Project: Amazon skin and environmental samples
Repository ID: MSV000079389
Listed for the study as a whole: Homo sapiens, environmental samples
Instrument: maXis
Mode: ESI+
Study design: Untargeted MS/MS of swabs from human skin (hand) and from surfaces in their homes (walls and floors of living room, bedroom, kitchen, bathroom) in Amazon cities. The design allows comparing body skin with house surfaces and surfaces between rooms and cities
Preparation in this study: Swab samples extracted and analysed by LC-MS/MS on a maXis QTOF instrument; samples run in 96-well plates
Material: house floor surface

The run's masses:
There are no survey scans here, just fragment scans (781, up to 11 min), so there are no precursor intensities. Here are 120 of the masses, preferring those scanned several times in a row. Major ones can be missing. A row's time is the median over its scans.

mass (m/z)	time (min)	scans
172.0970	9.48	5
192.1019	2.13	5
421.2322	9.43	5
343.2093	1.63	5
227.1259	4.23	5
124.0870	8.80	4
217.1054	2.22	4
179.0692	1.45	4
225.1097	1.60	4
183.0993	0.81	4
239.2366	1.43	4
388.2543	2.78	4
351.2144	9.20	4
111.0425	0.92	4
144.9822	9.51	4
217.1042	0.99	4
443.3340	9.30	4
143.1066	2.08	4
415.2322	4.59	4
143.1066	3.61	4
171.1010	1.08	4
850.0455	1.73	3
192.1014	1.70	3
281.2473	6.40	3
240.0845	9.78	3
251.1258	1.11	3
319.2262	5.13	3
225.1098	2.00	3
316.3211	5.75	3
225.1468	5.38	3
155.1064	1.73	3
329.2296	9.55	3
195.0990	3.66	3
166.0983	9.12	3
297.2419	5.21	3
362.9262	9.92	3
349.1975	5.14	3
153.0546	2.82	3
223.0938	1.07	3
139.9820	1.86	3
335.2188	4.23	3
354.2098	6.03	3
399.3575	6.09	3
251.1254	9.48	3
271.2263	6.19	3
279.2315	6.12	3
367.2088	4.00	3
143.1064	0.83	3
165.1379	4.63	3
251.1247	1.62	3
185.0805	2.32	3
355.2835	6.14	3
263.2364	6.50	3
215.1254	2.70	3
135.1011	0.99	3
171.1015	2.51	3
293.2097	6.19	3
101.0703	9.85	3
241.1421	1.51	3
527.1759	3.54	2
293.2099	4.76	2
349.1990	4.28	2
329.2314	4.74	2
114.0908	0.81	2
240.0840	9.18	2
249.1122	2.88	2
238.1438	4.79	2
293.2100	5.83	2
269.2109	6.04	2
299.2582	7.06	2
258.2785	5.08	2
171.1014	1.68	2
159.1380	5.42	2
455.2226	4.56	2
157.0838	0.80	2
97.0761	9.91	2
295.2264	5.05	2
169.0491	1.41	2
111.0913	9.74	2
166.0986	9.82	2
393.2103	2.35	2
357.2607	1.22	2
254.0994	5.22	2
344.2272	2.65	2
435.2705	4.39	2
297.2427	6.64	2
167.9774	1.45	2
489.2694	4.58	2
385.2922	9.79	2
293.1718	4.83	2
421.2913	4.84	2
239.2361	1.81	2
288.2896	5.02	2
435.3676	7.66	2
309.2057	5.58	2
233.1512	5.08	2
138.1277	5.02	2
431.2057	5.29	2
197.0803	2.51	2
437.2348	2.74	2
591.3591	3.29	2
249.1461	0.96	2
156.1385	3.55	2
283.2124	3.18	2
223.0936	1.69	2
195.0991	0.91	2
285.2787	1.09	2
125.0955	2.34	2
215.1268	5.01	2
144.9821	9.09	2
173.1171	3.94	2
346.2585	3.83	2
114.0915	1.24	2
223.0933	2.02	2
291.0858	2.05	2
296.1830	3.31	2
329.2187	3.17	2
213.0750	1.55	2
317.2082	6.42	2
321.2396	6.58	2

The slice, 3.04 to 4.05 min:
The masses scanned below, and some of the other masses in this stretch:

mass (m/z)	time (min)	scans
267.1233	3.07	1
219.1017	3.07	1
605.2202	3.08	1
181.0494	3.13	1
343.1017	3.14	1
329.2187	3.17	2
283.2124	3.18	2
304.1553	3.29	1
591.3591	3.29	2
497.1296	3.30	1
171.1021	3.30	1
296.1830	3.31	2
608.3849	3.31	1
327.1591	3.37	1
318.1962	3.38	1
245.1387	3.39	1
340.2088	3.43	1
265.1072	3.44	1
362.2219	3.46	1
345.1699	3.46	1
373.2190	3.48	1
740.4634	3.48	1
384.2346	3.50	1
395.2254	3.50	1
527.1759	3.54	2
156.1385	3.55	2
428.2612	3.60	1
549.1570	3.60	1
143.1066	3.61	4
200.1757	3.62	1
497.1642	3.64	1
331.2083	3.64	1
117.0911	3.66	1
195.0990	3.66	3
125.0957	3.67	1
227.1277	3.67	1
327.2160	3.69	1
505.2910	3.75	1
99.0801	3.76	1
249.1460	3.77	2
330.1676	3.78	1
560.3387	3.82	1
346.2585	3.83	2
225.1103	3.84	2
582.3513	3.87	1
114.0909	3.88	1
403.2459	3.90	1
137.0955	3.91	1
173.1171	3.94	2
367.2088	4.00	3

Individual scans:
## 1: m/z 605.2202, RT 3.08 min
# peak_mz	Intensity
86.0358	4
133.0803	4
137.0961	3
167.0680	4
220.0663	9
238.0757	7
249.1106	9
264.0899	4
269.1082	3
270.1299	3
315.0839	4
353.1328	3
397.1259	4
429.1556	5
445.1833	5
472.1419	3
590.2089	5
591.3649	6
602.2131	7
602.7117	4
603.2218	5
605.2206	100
Ion formula C28H38NaO13+; adduct and structure open. This scan alone may not settle the call.

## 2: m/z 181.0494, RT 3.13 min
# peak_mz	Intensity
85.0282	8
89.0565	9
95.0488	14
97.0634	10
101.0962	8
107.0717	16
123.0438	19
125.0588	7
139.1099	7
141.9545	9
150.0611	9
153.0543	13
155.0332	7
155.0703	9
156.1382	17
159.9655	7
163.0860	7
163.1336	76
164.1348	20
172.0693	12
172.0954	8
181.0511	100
Precursor loses CO to 153.0543, C3H2O3 to 95.0488. Low-mass fragments fit 85.0282 C4H5O2+. Formula: undetermined. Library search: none.

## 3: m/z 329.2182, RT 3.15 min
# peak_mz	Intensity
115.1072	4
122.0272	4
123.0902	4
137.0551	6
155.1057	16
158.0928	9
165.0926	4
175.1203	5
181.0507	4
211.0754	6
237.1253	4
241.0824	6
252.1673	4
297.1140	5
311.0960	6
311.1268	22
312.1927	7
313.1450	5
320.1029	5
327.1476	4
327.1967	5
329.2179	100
Ion formula probably C15H29N4O4+. This scan alone may not settle the call.

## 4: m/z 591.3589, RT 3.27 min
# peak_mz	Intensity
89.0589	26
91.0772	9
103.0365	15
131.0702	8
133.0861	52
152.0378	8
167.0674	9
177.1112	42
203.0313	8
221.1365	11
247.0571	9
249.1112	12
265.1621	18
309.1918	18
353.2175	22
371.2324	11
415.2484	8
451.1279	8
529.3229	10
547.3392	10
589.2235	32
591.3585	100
[M+H]+ of C26H54O14, probably HO-PEG13-OH, OCCOCCOCCOCCOCCOCCOCCOCCOCCOCCOCCOCCOCCO.

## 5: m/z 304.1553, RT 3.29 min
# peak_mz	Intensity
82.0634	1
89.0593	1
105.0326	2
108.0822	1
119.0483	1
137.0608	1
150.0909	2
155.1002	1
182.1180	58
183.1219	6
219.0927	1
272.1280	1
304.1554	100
[M+H]+ of C17H21NO4, probably Cocaine, COC(=O)C1C(OC(=O)c2ccccc2)CC2CCC1N2C. Confidence 0.89. Class: Benzene and substituted derivatives.
Peak assignments: 150.0909 = C9H12NO+ | 182.1180 = C10H16NO2+ | 304.1554 = precursor
Candidates for C17H21NO4 [M+H]+, with the chance of each: Cocaine, COC(=O)C1C(OC(=O)c2ccccc2)CC2CCC1N2C (0.89) | other (0.11)

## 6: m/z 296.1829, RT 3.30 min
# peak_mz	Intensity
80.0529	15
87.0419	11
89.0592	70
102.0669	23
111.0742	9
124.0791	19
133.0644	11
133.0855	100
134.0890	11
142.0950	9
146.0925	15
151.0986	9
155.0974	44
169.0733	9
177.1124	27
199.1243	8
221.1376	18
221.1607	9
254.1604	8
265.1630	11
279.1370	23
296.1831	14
Low-mass fragments fit 89.0592 C4H9O2+. Possible markers: 89.0592 (polyethylene glycol unit). Formula: undetermined. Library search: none.

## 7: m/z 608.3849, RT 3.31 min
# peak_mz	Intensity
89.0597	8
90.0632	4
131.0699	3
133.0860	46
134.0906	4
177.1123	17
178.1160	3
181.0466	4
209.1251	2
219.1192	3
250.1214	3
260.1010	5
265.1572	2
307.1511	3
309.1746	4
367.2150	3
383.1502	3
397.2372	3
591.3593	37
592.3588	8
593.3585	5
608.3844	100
Appears at about the same time as scan 4, and the two masses fit one molecule, C26H54O14, as [M+H]+ there and [M+NH4]+ here. C26H54O14, seen as [M+NH4]+; assigned to HO-PEG13-OH, OCCOCCOCCOCCOCCOCCOCCOCCOCCOCCOCCOCCOCCO. Confidence 1.00. Class: Organooxygen compounds.
Peak assignments: 89.0597 = C4H9O2+ | 131.0699 = C6H11O3+ | 133.0860 = C6H13O3+ | 177.1123 = C8H17O4+ | 250.1214 = C17H16NO+ | 265.1572 = C19H21O+ | 591.3593 = C26H55O14+ | 608.3844 = precursor
Candidates for C26H54O14 [M+NH4]+, with the chance of each: HO-PEG13-OH, OCCOCCOCCOCCOCCOCCOCCOCCOCCOCCOCCOCCOCCO (1.00) | other (0.00)

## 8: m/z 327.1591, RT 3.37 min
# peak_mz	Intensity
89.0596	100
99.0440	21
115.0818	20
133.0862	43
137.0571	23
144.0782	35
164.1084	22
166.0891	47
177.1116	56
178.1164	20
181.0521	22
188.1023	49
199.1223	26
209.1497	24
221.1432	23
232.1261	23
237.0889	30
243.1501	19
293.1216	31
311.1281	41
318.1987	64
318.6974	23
Ion formula probably C20H23O4+. Some main peaks are unassigned, so the spectrum may be mixed.

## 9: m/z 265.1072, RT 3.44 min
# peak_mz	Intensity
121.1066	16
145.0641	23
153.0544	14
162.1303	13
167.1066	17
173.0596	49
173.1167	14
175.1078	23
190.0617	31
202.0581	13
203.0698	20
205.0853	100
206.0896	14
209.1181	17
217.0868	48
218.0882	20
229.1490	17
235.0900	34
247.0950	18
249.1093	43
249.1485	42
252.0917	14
Ion formula C14H17O5+; adduct and structure open.

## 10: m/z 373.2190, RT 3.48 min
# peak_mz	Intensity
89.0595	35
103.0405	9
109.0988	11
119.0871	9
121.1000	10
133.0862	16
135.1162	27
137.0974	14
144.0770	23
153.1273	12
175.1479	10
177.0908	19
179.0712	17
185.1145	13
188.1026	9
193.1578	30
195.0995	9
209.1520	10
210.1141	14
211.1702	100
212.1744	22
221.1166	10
Low-mass fragments fit 135.1162 C10H15+, 133.0862 C6H13O3+, 89.0595 C4H9O2+. Possible markers: 133.0862 (polyethylene glycol unit), 89.0595 (polyethylene glycol unit). Formula: undetermined. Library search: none.

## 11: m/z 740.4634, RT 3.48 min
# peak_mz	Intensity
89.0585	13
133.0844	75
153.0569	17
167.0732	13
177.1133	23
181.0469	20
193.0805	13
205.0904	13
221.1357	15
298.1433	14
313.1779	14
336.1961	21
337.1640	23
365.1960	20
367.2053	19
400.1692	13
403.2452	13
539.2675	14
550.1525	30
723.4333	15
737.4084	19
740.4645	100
Ion formula probably C32H70NO17+.

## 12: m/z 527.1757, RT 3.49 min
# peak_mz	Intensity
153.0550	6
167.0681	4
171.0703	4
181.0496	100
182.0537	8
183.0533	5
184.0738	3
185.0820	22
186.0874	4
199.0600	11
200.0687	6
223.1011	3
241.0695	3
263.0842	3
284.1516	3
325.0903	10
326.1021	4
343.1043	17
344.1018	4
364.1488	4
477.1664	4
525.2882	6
[M+H]+ of C24H30O13; a weak lead is COc1cc(C(=O)OCC2OC(Oc3cc(OC)c(OC)c(OC)c3)C(O)C(O)C2O)cc(OC)c1O or something close to it. Confidence 0.52. Class: Tannins.
Peak assignments: 153.0550 = C8H9O3+ | 181.0496 = C9H9O4+ | 185.0820 = C9H13O4+ | 199.0600 = C9H11O5+ | 325.0903 = C15H17O8+ | 343.1043 = C15H19O9+
Candidates for C24H30O13 [M+H]+, with the chance of each: COc1cc(C(=O)OCC2OC(Oc3cc(OC)c(OC)c(OC)c3)C(O)C(O)C2O)cc(OC)c1O (0.12) | COc1cc(OC)c(OC2OC(COC(=O)c3cc(OC)c(O)c(OC)c3)C(O)C(O)C2O)c(OC)c1 (in silico) (0.04) | other (0.84)

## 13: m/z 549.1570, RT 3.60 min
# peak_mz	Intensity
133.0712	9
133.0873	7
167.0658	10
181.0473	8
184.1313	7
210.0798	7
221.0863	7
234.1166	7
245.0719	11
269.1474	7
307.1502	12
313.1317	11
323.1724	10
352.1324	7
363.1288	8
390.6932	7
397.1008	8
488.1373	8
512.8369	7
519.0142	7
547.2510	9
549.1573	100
Comes out with scan 12, and the two masses fit one molecule, C24H30O13, as [M+H]+ there and [M+Na]+ here. The ion is then C24H30NaO13+.

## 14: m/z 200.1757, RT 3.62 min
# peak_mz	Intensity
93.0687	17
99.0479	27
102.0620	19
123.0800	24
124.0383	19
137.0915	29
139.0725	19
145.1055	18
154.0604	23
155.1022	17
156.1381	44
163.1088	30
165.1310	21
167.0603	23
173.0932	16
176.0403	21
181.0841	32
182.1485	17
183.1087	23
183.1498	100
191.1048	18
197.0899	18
Ion formula probably C10H22N3O+. Some main peaks are unassigned, so the spectrum may be mixed.

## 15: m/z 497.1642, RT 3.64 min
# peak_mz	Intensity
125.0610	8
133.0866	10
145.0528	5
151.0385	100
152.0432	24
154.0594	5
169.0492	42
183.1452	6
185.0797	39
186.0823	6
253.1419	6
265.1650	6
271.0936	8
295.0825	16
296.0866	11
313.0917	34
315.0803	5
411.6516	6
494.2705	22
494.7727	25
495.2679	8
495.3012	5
[M+H]+ of C23H28O12; a weak lead is COc1cc(C(=O)OCC2OC(Oc3cc(OC)c(OC)c(OC)c3)C(O)C(O)C2O)ccc1O or something close to it. Confidence 0.51. Class: Tannins.
Peak assignments: 133.0866 = C6H13O3+ | 151.0385 = C8H7O3+ | 169.0492 = C8H9O4+ | 185.0797 = C9H13O4+ | 253.1419 = C14H21O4+ | 295.0825 = C14H15O7+ | 313.0917 = C14H17O8+
Candidates for C23H28O12 [M+H]+, with the chance of each: COc1cc(C(=O)OCC2OC(Oc3cc(OC)c(OC)c(OC)c3)C(O)C(O)C2O)ccc1O (0.20) | other (0.80)

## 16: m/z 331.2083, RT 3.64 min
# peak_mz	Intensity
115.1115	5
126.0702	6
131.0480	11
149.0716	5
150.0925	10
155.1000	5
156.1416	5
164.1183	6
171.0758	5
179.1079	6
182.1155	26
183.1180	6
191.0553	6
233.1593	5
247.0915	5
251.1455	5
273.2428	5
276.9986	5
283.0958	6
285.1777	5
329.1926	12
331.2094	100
Formula: undetermined. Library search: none.

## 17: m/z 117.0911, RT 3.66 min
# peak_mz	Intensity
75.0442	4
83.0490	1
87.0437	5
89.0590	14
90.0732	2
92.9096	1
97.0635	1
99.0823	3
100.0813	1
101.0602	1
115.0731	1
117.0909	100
Ion C6H13O2+, likely [M+H]+ of C6H12O2; structure open. Confidence 0.95. Class: Fatty Acyls.
Peak assignments: 75.0442 = C3H7O2+ | 83.0490 = C5H7O+ | 87.0437 = C4H7O2+ | 89.0590 = C4H9O2+ | 101.0602 = C5H9O2+ | 117.0909 = precursor
Candidates for C6H12O2 [M+H]+, with the chance of each: hexanoate, CCCCCC(=O)O (0.37) | 4-Methylvaleric acid, CC(C)CCC(=O)O (0.07) | 2-Methylvaleric Acid, CCCC(C)C(=O)O (0.04) | 2,2-dimethylbutyric acid, CCC(C)(C)C(=O)O (0.03) | 2-ethylbutyric acid, CCC(CC)C(=O)O (0.03) | other (0.46)

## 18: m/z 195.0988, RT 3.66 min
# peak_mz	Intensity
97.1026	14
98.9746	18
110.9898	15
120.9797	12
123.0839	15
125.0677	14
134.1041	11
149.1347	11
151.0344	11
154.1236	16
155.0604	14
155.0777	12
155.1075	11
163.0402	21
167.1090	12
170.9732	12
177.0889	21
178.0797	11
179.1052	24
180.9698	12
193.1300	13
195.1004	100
Ion formula probably C9H16NaO3+. This scan alone may not settle the call.

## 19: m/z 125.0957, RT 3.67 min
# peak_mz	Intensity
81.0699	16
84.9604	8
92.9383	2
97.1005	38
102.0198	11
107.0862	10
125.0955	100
Ion formula C8H13O+; adduct and structure open. Confidence 1.00.
Peak assignments: 81.0699 = C6H9+ | 97.1005 = C7H13+ | 107.0862 = C8H11+ | 125.0955 = precursor
Candidates for C8H12O [M+H]+, with the chance of each: 2,4-dimethylhexa-1,4-dien-3-one, C=C(C)C(=O)C(C)=CC (0.09) | 2,6-Octadienal, CC=CCCC=CC=O (0.03) | other (0.88)

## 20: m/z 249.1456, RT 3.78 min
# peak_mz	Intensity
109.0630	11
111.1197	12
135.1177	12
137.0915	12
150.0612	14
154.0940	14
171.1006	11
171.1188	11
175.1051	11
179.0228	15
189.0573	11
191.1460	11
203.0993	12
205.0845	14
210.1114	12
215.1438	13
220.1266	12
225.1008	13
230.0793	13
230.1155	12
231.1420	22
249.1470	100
Ion formula probably C13H22NaO3+. This scan alone may not settle the call. Some main peaks are unassigned, so the spectrum may be mixed.

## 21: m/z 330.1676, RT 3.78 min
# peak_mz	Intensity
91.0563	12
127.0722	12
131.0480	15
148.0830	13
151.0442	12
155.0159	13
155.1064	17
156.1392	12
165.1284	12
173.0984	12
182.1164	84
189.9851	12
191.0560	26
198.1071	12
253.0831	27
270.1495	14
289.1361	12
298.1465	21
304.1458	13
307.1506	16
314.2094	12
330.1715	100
Low-mass fragments fit 165.1284 C11H17O+, 156.1392 C9H18NO+. Formula: undetermined. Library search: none.

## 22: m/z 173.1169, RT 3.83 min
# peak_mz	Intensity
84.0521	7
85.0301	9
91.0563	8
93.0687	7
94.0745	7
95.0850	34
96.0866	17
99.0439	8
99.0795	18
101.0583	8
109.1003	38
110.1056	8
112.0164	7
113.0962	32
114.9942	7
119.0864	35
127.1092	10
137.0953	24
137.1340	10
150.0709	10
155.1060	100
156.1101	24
Ion C9H17O3+, likely [M+H]+ of C9H16O3; structure open. Confidence 0.91.
Peak assignments: 95.0850 = C7H11+ | 99.0439 = C5H7O2+ | 99.0795 = C6H11O+ | 109.1003 = C8H13+ | 113.0962 = C7H13O+ | 119.0864 = C9H11+ | 137.0953 = C9H13O+ | 155.1060 = C9H15O2+
Candidates for C9H16O3 [M+H]+, with the chance of each: 4-oxononanoic acid, CCCCCC(=O)CCC(=O)O (0.19) | 6-(2-hydroxybutyl)oxan-2-one, CCC(O)CC1CCCC(=O)O1 (0.06) | other (0.75)

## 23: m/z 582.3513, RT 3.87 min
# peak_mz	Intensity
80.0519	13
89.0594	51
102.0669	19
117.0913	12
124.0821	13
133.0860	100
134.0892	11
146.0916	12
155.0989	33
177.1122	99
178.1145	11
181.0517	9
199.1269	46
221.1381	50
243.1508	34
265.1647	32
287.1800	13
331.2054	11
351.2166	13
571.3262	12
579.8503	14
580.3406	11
Low-mass fragments fit 146.0916 C5H12N3O2+, 117.0913 C6H13O2+, 89.0594 C4H9O2+. Possible markers: 89.0594 (polyethylene glycol unit). Formula: undetermined. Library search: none.

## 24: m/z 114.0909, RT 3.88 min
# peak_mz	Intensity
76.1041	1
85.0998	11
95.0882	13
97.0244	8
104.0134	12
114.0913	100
Ion formula probably C6H12NO+. This scan alone may not settle the call.

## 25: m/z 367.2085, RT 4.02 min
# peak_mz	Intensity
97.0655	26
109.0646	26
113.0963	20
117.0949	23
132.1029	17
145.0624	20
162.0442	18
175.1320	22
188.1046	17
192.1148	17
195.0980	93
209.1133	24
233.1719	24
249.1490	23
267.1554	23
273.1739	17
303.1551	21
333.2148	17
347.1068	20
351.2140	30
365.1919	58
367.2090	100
Elutes with scan 22, and the two masses fit one molecule, C9H16O3, as [M+H]+ there and [2M+Na]+ here. The ion is then C18H32NaO6+.
Peak assignments: 97.0655 = C6H9O+ | 109.0646 = C7H9O+ | 113.0963 = C7H13O+ | 145.0624 = C8H10NaO+ | 175.1320 = C9H19O3+ | 192.1148 = C12H16O2+• | 195.0980 = C9H16NaO3+ | 249.1490 = C15H21O3+ | 267.1554 = C13H24NaO4+ | 367.2090 = precursor

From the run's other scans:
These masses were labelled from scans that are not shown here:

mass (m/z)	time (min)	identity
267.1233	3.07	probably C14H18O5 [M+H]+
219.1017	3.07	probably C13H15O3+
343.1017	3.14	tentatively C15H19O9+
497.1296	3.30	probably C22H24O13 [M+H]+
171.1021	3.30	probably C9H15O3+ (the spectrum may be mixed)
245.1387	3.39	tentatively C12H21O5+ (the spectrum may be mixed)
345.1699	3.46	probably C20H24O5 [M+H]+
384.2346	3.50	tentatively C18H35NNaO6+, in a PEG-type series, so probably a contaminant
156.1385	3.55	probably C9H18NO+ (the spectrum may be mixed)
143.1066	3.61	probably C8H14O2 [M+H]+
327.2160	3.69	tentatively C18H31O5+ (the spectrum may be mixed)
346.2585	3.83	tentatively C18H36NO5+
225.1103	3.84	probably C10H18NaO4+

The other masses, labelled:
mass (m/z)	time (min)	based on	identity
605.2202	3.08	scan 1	probably C28H38NaO13+
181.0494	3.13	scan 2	no label
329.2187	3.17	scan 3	tentatively C15H29N4O4+
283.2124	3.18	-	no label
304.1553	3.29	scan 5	likely Cocaine, C17H21NO4 [M+H]+
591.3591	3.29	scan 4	likely HO-PEG13-OH, C26H54O14 [M+H]+, usually a lab contaminant
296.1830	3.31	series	likely a PEG-type polymer or detergent, one of a series with steps of C2H4O
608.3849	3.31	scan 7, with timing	probably [M+NH4]+ of the molecule that gives 591.3591 (likely HO-PEG13-OH), usually a lab contaminant
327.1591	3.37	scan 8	tentatively C20H23O4+ (the spectrum may be mixed)
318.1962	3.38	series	likely a PEG-type polymer or detergent, one of a series with steps of C2H4O
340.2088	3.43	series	likely a PEG-type polymer or detergent, one of a series with steps of C2H4O
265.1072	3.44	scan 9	probably C14H17O5+
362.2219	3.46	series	likely a PEG-type polymer or detergent, one of a series with steps of C2H4O
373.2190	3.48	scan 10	no label
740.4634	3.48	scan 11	tentatively C32H70NO17+
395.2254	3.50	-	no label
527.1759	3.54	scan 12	tentatively COc1cc(C(=O)OCC2OC(Oc3cc(OC)c(OC)c(OC)c3)C(O)C(O)C2O)cc(OC)c1O or an isomer, C24H30O13 [M+H]+
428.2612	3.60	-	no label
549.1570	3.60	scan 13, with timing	probably [M+Na]+ of the molecule that gives 527.1759 (C24H30O13)
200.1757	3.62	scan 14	tentatively C10H22N3O+ (the spectrum may be mixed)
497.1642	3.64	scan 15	tentatively COc1cc(C(=O)OCC2OC(Oc3cc(OC)c(OC)c(OC)c3)C(O)C(O)C2O)ccc1O or an isomer, C23H28O12 [M+H]+
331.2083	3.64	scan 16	no label
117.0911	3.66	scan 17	probably C6H12O2 [M+H]+
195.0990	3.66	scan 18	tentatively C9H16NaO3+
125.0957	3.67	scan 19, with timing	probably [M+H-H2O]+ of the molecule that gives 143.1066 (C8H14O2)
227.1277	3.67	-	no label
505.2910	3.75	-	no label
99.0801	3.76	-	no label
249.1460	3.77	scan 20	tentatively C13H22NaO3+ (the spectrum may be mixed)
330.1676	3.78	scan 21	no label
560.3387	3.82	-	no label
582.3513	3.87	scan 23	no label
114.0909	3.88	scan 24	tentatively C6H12NO+
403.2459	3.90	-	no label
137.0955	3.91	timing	probably [M+H-2H2O]+ of the molecule that gives 173.1171 (C9H16O3)
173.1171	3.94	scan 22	probably C9H16O3 [M+H]+
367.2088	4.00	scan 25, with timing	probably [2M+Na]+ of the molecule that gives 173.1171 (C9H16O3)

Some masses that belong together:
- At 3.29 min, 2 masses probably come from one molecule, likely HO-PEG13-OH (C26H54O14), usually a lab contaminant: 591.3591 [M+H]+ and 608.3849 [M+NH4]+.
- At 3.54 min, 2 masses probably come from one molecule, tentatively COc1cc(C(=O)OCC2OC(Oc3cc(OC)c(OC)c(OC)c3)C(O)C(O)C2O)cc(OC)c1O or an isomer (C24H30O13): 527.1759 [M+H]+ and 549.1570 [M+Na]+.
- At 3.61 min, 2 masses probably come from one molecule, C8H14O2: 143.1066 [M+H]+ and 125.0957 [M+H-H2O]+.
- At 3.94 min, 3 masses probably come from one molecule, C9H16O3: 173.1171 [M+H]+, 137.0955 [M+H-2H2O]+ and 367.2088 [2M+Na]+.